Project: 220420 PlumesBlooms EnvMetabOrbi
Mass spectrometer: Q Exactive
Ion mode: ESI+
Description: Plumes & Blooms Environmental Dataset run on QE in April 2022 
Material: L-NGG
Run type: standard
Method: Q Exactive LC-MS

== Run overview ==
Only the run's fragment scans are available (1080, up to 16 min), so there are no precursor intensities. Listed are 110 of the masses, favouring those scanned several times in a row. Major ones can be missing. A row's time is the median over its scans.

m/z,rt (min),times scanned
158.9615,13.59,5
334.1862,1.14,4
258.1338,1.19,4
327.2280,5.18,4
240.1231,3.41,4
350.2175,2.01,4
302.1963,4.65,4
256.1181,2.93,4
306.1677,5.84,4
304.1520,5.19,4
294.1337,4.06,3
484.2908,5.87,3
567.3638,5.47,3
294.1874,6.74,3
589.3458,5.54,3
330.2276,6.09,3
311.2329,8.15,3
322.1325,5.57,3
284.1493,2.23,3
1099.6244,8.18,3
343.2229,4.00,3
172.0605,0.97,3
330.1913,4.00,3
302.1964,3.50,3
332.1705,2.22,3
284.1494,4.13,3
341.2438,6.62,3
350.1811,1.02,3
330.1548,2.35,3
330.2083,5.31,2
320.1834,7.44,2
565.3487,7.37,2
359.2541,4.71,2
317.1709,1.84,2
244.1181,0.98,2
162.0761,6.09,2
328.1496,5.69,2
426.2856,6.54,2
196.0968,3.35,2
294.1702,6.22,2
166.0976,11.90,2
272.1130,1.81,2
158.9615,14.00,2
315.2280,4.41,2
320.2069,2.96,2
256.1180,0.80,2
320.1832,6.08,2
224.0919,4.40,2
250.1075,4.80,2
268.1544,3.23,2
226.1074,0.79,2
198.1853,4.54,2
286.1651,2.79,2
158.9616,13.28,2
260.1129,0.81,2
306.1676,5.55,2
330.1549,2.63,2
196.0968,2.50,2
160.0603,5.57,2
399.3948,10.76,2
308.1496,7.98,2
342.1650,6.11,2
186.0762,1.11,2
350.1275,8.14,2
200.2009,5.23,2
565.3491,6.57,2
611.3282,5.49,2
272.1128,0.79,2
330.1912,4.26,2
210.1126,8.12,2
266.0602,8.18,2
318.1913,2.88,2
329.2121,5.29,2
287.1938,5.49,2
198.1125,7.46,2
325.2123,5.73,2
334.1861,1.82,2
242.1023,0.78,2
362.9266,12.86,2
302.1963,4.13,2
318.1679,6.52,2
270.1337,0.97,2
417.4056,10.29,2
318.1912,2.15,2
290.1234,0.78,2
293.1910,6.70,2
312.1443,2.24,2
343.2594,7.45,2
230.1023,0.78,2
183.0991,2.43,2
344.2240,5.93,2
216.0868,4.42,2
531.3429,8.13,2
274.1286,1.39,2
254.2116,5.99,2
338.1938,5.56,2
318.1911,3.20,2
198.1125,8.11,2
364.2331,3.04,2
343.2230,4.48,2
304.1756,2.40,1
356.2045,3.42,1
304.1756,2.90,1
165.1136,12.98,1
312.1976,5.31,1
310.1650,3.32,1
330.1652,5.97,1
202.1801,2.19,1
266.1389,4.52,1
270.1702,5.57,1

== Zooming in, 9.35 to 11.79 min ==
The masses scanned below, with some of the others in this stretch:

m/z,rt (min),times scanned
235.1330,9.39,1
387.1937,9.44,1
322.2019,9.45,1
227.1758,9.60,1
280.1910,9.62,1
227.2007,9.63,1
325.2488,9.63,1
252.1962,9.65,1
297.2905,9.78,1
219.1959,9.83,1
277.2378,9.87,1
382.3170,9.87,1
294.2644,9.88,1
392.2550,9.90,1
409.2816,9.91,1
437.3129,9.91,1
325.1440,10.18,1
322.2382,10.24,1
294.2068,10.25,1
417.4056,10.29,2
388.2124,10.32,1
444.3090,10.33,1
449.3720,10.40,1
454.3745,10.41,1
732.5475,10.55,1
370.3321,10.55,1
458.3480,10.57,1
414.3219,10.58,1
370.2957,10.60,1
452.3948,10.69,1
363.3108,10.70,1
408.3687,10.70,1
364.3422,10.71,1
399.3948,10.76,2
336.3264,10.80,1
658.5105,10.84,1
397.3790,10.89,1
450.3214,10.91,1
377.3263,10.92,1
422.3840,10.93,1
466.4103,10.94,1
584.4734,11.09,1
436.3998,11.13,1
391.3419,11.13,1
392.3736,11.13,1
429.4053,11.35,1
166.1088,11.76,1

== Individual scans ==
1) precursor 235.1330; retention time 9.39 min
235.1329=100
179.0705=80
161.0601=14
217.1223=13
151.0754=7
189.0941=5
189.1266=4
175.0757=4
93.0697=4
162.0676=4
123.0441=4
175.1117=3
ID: The ion is C14H19O3+.
Peak formulas, by exact mass:
  235.1329 precursor
  217.1223 C14H17O2+ (loss of H2O)
  179.0705 C10H11O3+ (loss of C4H8)
  175.1117 C12H15O+ (loss of C2H4O2)
  175.0757 C11H11O2+ (loss of C3H8O)
  161.0601 C10H9O2+ (loss of C4H10O)
  151.0754 C9H11O2+ (loss of C5H8O)
  123.0441 C7H7O2+
  93.0697 C7H9+

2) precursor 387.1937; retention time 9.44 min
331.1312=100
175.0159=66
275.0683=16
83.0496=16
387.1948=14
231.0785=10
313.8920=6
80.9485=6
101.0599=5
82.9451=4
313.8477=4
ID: Mass differences fit C4H8 to 331.1312. Low-mass fragments fit 83.0496 C5H7O+.

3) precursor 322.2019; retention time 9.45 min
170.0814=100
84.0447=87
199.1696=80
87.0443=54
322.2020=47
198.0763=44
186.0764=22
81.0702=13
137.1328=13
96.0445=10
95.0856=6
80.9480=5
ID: Best ion formula, uncertain: C18H28NO4+. The call may need more than this one scan.
Peak formulas, by exact mass:
  322.2020 precursor
  199.1696 C12H23O2+
  198.0763 C9H12NO4+
  186.0764 C8H12NO4+
  170.0814 C8H12NO3+
  137.1328 C10H17+
  96.0445 C5H6NO+
  95.0856 C7H11+
  87.0443 C4H7O2+
  84.0447 C4H6NO+
  81.0702 C6H9+

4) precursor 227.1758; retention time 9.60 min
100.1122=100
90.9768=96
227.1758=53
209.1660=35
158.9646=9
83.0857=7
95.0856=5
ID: Tentatively 1,8-diazacyclotetradecane-2,7-dione, O=C1CCCCC(=O)NCCCCCCN1 (C12H22N2O2, [M+H]+). This scan alone may not settle the call.
Chance of each structure for C12H22N2O2 [M+H]+:
  1,8-diazacyclotetradecane-2,7-dione, O=C1CCCCC(=O)NCCCCCCN1: 58%
  none of these: 42%
Peak formulas, by exact mass:
  227.1758 precursor
  209.1660 C12H21N2O+ (loss of H2O)
  100.1122 C6H14N+
  95.0856 C7H11+
  83.0857 C6H11+

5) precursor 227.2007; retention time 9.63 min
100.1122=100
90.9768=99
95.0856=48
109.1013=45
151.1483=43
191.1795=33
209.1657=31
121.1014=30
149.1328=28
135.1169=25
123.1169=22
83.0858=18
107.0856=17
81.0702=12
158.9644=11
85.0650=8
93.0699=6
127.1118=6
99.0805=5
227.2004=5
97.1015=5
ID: C14H27O2+; most likely C14H26O2 as [M+H]+. No structure assigned.
Peak formulas, by exact mass:
  227.2004 precursor
  191.1795 C14H23+ (loss of 2 H2O)
  151.1483 C11H19+ (loss of C3H8O2)
  149.1328 C11H17+
  127.1118 C8H15O+
  123.1169 C9H15+
  121.1014 C9H13+
  109.1013 C8H13+
  107.0856 C8H11+
  99.0805 C6H11O+
  97.1015 C7H13+
  95.0856 C7H11+
  93.0699 C7H9+
  85.0650 C5H9O+
  83.0858 C6H11+
  81.0702 C6H9+

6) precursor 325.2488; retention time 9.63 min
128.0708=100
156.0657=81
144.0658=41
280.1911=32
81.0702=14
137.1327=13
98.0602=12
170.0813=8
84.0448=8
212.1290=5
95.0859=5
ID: Best ion formula, uncertain: C18H33N2O3+.
Peak formulas, by exact mass:
  280.1911 C16H26NO3+ (loss of C2H7N)
  212.1290 C11H18NO3+
  170.0813 C8H12NO3+
  156.0657 C7H10NO3+
  144.0658 C6H10NO3+
  137.1327 C10H17+
  128.0708 C6H10NO2+
  98.0602 C5H8NO+
  95.0859 C7H11+
  84.0448 C4H6NO+
  81.0702 C6H9+

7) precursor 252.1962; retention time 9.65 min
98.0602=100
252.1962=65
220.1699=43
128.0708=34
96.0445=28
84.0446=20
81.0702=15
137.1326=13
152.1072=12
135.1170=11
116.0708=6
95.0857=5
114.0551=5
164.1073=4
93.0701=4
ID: The ion is C15H26NO2+.
Peak formulas, by exact mass:
  252.1962 precursor
  220.1699 C14H22NO+ (loss of CH4O)
  164.1073 C10H14NO+ (loss of C5H12O)
  152.1072 C9H14NO+
  137.1326 C10H17+
  135.1170 C10H15+
  128.0708 C6H10NO2+
  116.0708 C5H10NO2+
  114.0551 C5H8NO2+
  98.0602 C5H8NO+
  96.0445 C5H6NO+
  95.0857 C7H11+
  93.0701 C7H9+
  84.0446 C4H6NO+
  81.0702 C6H9+

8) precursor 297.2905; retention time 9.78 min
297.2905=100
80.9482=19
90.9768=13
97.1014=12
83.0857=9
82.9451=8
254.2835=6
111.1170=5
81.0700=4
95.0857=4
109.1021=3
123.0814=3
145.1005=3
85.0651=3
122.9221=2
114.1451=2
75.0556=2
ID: Best ion formula, uncertain: C18H37N2O+.

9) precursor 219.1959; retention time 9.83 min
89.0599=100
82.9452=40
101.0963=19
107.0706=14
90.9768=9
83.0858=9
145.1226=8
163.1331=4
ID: Tentatively 1-[2-(2-butoxyethoxy)ethoxy]butane, CCCCOCCOCCOCCCC (C12H26O3, [M+H]+). Class: Organooxygen compounds.
Chance of each structure for C12H26O3 [M+H]+:
  1-[2-(2-butoxyethoxy)ethoxy]butane, CCCCOCCOCCOCCCC: 66%
  none of these: 34%
Peak formulas, by exact mass:
  163.1331 C8H19O3+ (loss of C4H8)
  145.1226 C8H17O2+ (loss of C4H10O)
  107.0706 C4H11O3+
  101.0963 C6H13O+
  83.0858 C6H11+

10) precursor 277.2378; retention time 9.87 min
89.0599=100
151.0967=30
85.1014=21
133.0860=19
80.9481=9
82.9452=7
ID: [M+H]+ of C15H32O4, probably 2-[2-(2-nonoxyethoxy)ethoxy]ethanol, CCCCCCCCCOCCOCCOCCO. Class: Organooxygen compounds.
Chance of each structure for C15H32O4 [M+H]+:
  2-[2-(2-nonoxyethoxy)ethoxy]ethanol, CCCCCCCCCOCCOCCOCCO: 73%
  2-[2-[2-(2-methyloctoxy)ethoxy]ethoxy]ethanol, CCCCCCC(C)COCCOCCOCCO: 3%
  none of these: 24%
Peak formulas, by exact mass:
  151.0967 C6H15O4+ (piece *OCCOCCOCCO)
  85.1014 C6H13+ (piece *CCCCCC)

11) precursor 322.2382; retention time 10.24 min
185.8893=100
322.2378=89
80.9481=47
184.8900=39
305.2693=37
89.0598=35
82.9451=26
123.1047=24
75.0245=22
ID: Best ion formula, uncertain: C19H32NO3+.

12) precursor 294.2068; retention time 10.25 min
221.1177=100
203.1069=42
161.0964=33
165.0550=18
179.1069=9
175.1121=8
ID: The ion is C17H28NO3+. Class: Benzene and substituted derivatives.
Peak formulas, by exact mass:
  221.1177 C13H17O3+ (loss of C4H11N)
  179.1069 C11H15O2+
  175.1121 C12H15O+
  165.0550 C9H9O3+
  161.0964 C11H13O+

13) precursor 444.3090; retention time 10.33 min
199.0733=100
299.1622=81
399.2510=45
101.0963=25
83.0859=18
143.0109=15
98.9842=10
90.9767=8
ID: C20H47NO7P+; most likely C20H43O7P as [M+NH4]+. No structure assigned.
Chance of each structure for C20H43O7P [M+NH4]+:
  CCCCCCOCCOP(=O)(OCCOCCCC)OCCOCCCC (in silico): 10%
  none of these: 90%
Peak formulas, by exact mass:
  399.2510 C18H40O7P+ (loss of C2H7N)
  299.1622 C12H28O6P+
  199.0733 C6H16O5P+
  143.0109 C2H8O5P+
  101.0963 C6H13O+
  98.9842 H4O4P+
  83.0859 C6H11+

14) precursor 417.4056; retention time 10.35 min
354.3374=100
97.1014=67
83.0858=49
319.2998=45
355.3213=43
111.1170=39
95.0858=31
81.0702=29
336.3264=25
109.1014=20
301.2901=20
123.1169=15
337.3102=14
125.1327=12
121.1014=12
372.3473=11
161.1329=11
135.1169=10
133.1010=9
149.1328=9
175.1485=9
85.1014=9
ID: Mass differences fit C2H7N to 372.3473. Low-mass fragments fit 161.1329 C12H17+, 149.1328 C11H17+, 135.1169 C10H15+, 133.1010 C10H13+, 125.1327 C9H17+, 123.1169 C9H15+, 121.1014 C9H13+, 111.1170 C8H15+, 109.1014 C8H13+, 97.1014 C7H13+, 95.0858 C7H11+, 85.1014 C6H13+, 83.0858 C6H11+, 81.0702 C6H9+. Formula candidates: C24H53N2O3+ 0.09.

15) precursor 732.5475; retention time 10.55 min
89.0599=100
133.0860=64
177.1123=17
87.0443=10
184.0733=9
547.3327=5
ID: Tentatively CCCCCCCCCCCCOCCOCCOCCOCCOCCOCCOCCOCCOCCOCCOCCOCCO or a related isomer (C36H74O13, [M+NH4]+). Class: Organooxygen compounds.
Peak formulas, by exact mass:
  547.3327 C24H51O13+
  177.1123 C8H17O4+
  133.0860 C6H13O3+
  89.0599 C4H9O2+
  87.0443 C4H7O2+

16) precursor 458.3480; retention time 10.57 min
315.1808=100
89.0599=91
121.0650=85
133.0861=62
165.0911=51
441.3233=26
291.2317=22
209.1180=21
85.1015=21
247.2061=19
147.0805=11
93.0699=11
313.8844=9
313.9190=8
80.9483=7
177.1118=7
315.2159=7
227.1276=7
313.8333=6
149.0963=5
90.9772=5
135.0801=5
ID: C25H48NO6+; most likely C25H44O6 as [M+NH4]+. No structure assigned. Class: Benzene and substituted derivatives.
Chance of each structure for C25H44O6 [M+NH4]+:
  CCCCCCC(C)(C)c1ccc(OCCOCCOCCOCCOCCO)cc1: 28%
  CCCCCCCCCc1ccc(OCCOCCOCCOCCOCCO)cc1: 14%
  none of these: 58%
Peak formulas, by exact mass:
  441.3233 C25H45O6+ (loss of NH3)
  315.2159 C17H31O5+
  315.1808 C16H27O6+
  247.2061 C17H27O+
  227.1276 C12H19O4+
  209.1180 C12H17O3+
  165.0911 C10H13O2+
  149.0963 C10H13O+
  147.0805 C10H11O+
  135.0801 C9H11O+
  121.0650 C8H9O+
  93.0699 C7H9+
  85.1015 C6H13+

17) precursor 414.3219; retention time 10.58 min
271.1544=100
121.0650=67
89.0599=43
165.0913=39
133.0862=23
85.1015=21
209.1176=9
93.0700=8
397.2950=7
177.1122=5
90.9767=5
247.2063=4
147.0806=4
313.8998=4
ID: C23H44NO5+; most likely C23H40O5 as [M+NH4]+. No structure assigned.
Peak formulas, by exact mass:
  397.2950 C23H41O5+ (loss of NH3)
  271.1544 C14H23O5+
  209.1176 C12H17O3+
  165.0913 C10H13O2+
  147.0806 C10H11O+
  121.0650 C8H9O+
  93.0700 C7H9+
  85.1015 C6H13+

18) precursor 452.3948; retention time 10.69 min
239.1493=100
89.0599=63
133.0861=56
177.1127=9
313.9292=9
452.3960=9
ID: Likely CCCCCCCCCCCCCCOCCOCCOCCOCCOCCO or a close isomer (C24H50O6, [M+NH4]+). Class: Organooxygen compounds.
Peak formulas, by exact mass:
  452.3960 precursor
  239.1493 C10H23O6+

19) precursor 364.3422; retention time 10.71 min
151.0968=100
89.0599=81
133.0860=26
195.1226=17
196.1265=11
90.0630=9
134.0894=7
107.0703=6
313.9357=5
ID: Tentatively 2-[2-(2-tetradecoxyethoxy)ethoxy]ethanol, CCCCCCCCCCCCCCOCCOCCOCCO or a related isomer (C20H42O4, [M+NH4]+). Class: Organooxygen compounds.
Peak formulas, by exact mass:
  151.0968 C6H15O4+
  107.0703 C4H11O3+

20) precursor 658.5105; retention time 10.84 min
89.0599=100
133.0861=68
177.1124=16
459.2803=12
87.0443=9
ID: C33H72NO11+; most likely C33H68O11 as [M+NH4]+. No structure assigned. Class: Organooxygen compounds.
Chance of each structure for C33H68O11 [M+NH4]+:
  C13-Alcohol-10-ethoxylate, CCCCCCCCCCCCCOCCOCCOCCOCCOCCOCCOCCOCCOCCOCCO: 23%
  CCCCCCCCCCCC(C)OCCOCCOCCOCCOCCOCCOCCOCCOCCOCCO: 20%
  CC(C)CCCCCCCCCCOCCOCCOCCOCCOCCOCCOCCOCCOCCOCCO: 5%
  none of these: 52%
Peak formulas, by exact mass:
  459.2803 C20H43O11+
  177.1124 C8H17O4+
  133.0861 C6H13O3+
  89.0599 C4H9O2+
  87.0443 C4H7O2+

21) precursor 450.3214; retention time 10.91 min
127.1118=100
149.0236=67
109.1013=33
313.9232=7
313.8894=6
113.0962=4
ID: C26H44NO5+; most likely C26H40O5 as [M+NH4]+. No structure assigned. Class: Benzene and substituted derivatives.
Peak formulas, by exact mass:
  149.0236 C8H5O3+
  127.1118 C8H15O+
  113.0962 C7H13O+
  109.1013 C8H13+

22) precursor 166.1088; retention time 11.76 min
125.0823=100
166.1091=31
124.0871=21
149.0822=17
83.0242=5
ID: The ion is C7H12N5+.
Peak formulas, by exact mass:
  166.1091 precursor
  149.0822 C7H9N4+ (loss of NH3)
  125.0823 C5H9N4+ (loss of C2H3N)
  124.0871 C6H10N3+ (loss of CH2N2)

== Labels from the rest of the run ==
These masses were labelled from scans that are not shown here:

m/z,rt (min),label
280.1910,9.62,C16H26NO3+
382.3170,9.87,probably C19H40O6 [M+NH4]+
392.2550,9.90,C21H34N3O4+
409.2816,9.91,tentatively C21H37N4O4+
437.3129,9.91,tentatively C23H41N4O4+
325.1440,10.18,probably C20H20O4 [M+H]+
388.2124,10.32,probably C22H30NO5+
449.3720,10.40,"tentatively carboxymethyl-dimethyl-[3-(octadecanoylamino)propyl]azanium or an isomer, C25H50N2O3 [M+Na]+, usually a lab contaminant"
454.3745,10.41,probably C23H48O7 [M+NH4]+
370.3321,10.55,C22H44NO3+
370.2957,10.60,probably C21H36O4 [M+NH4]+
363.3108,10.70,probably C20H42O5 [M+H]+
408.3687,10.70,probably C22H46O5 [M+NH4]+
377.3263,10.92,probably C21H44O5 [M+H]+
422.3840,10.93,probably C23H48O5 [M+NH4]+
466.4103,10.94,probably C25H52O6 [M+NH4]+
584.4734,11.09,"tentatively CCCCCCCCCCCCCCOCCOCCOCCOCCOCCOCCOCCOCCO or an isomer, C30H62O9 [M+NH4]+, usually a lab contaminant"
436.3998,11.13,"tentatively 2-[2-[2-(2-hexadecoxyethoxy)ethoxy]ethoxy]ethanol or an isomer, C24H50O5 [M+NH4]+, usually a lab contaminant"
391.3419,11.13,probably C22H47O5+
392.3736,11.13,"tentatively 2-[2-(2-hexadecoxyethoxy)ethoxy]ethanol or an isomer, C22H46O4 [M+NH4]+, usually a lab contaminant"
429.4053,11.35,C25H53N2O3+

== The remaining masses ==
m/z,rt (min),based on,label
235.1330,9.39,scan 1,C14H19O3+
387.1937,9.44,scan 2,unknown
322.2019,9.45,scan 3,tentatively C18H28NO4+
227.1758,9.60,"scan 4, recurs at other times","tentatively 1,8-diazacyclotetradecane-2,7-dione, C12H22N2O2 [M+H]+, usually a lab contaminant (perhaps background, or a peak's tail)"
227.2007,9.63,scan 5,probably C14H26O2 [M+H]+
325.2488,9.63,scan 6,tentatively C18H33N2O3+
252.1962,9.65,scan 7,C15H26NO2+
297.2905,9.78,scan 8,tentatively C18H37N2O+
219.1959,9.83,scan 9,"tentatively 1-[2-(2-butoxyethoxy)ethoxy]butane, C12H26O3 [M+H]+, usually a lab contaminant"
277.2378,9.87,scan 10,"likely 2-[2-(2-nonoxyethoxy)ethoxy]ethanol, C15H32O4 [M+H]+, usually a lab contaminant"
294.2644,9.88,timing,"probably [M+NH4]+ of the molecule that gives 277.2378 (likely 2-[2-(2-nonoxyethoxy)ethoxy]ethanol), usually a lab contaminant"
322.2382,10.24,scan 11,tentatively C19H32NO3+
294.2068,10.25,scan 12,C17H28NO3+
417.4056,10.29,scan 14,unknown
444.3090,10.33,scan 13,probably C20H43O7P [M+NH4]+
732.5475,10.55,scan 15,"tentatively CCCCCCCCCCCCOCCOCCOCCOCCOCCOCCOCCOCCOCCOCCOCCOCCO or an isomer, C36H74O13 [M+NH4]+, usually a lab contaminant"
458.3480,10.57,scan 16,probably C25H44O6 [M+NH4]+
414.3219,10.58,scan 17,probably C23H40O5 [M+NH4]+
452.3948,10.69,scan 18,"likely CCCCCCCCCCCCCCOCCOCCOCCOCCOCCO or an isomer, C24H50O6 [M+NH4]+, usually a lab contaminant"
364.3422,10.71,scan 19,"tentatively 2-[2-(2-tetradecoxyethoxy)ethoxy]ethanol or an isomer, C20H42O4 [M+NH4]+, usually a lab contaminant"
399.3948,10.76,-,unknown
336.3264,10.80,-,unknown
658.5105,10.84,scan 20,probably C33H68O11 [M+NH4]+
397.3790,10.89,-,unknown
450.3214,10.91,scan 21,probably C26H40O5 [M+NH4]+
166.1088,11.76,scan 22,C7H12N5+

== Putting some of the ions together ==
- At 9.87 min, 2 masses probably come from one molecule, likely 2-[2-(2-nonoxyethoxy)ethoxy]ethanol (C15H32O4), usually a lab contaminant: 277.2378 [M+H]+ and 294.2644 [M+NH4]+.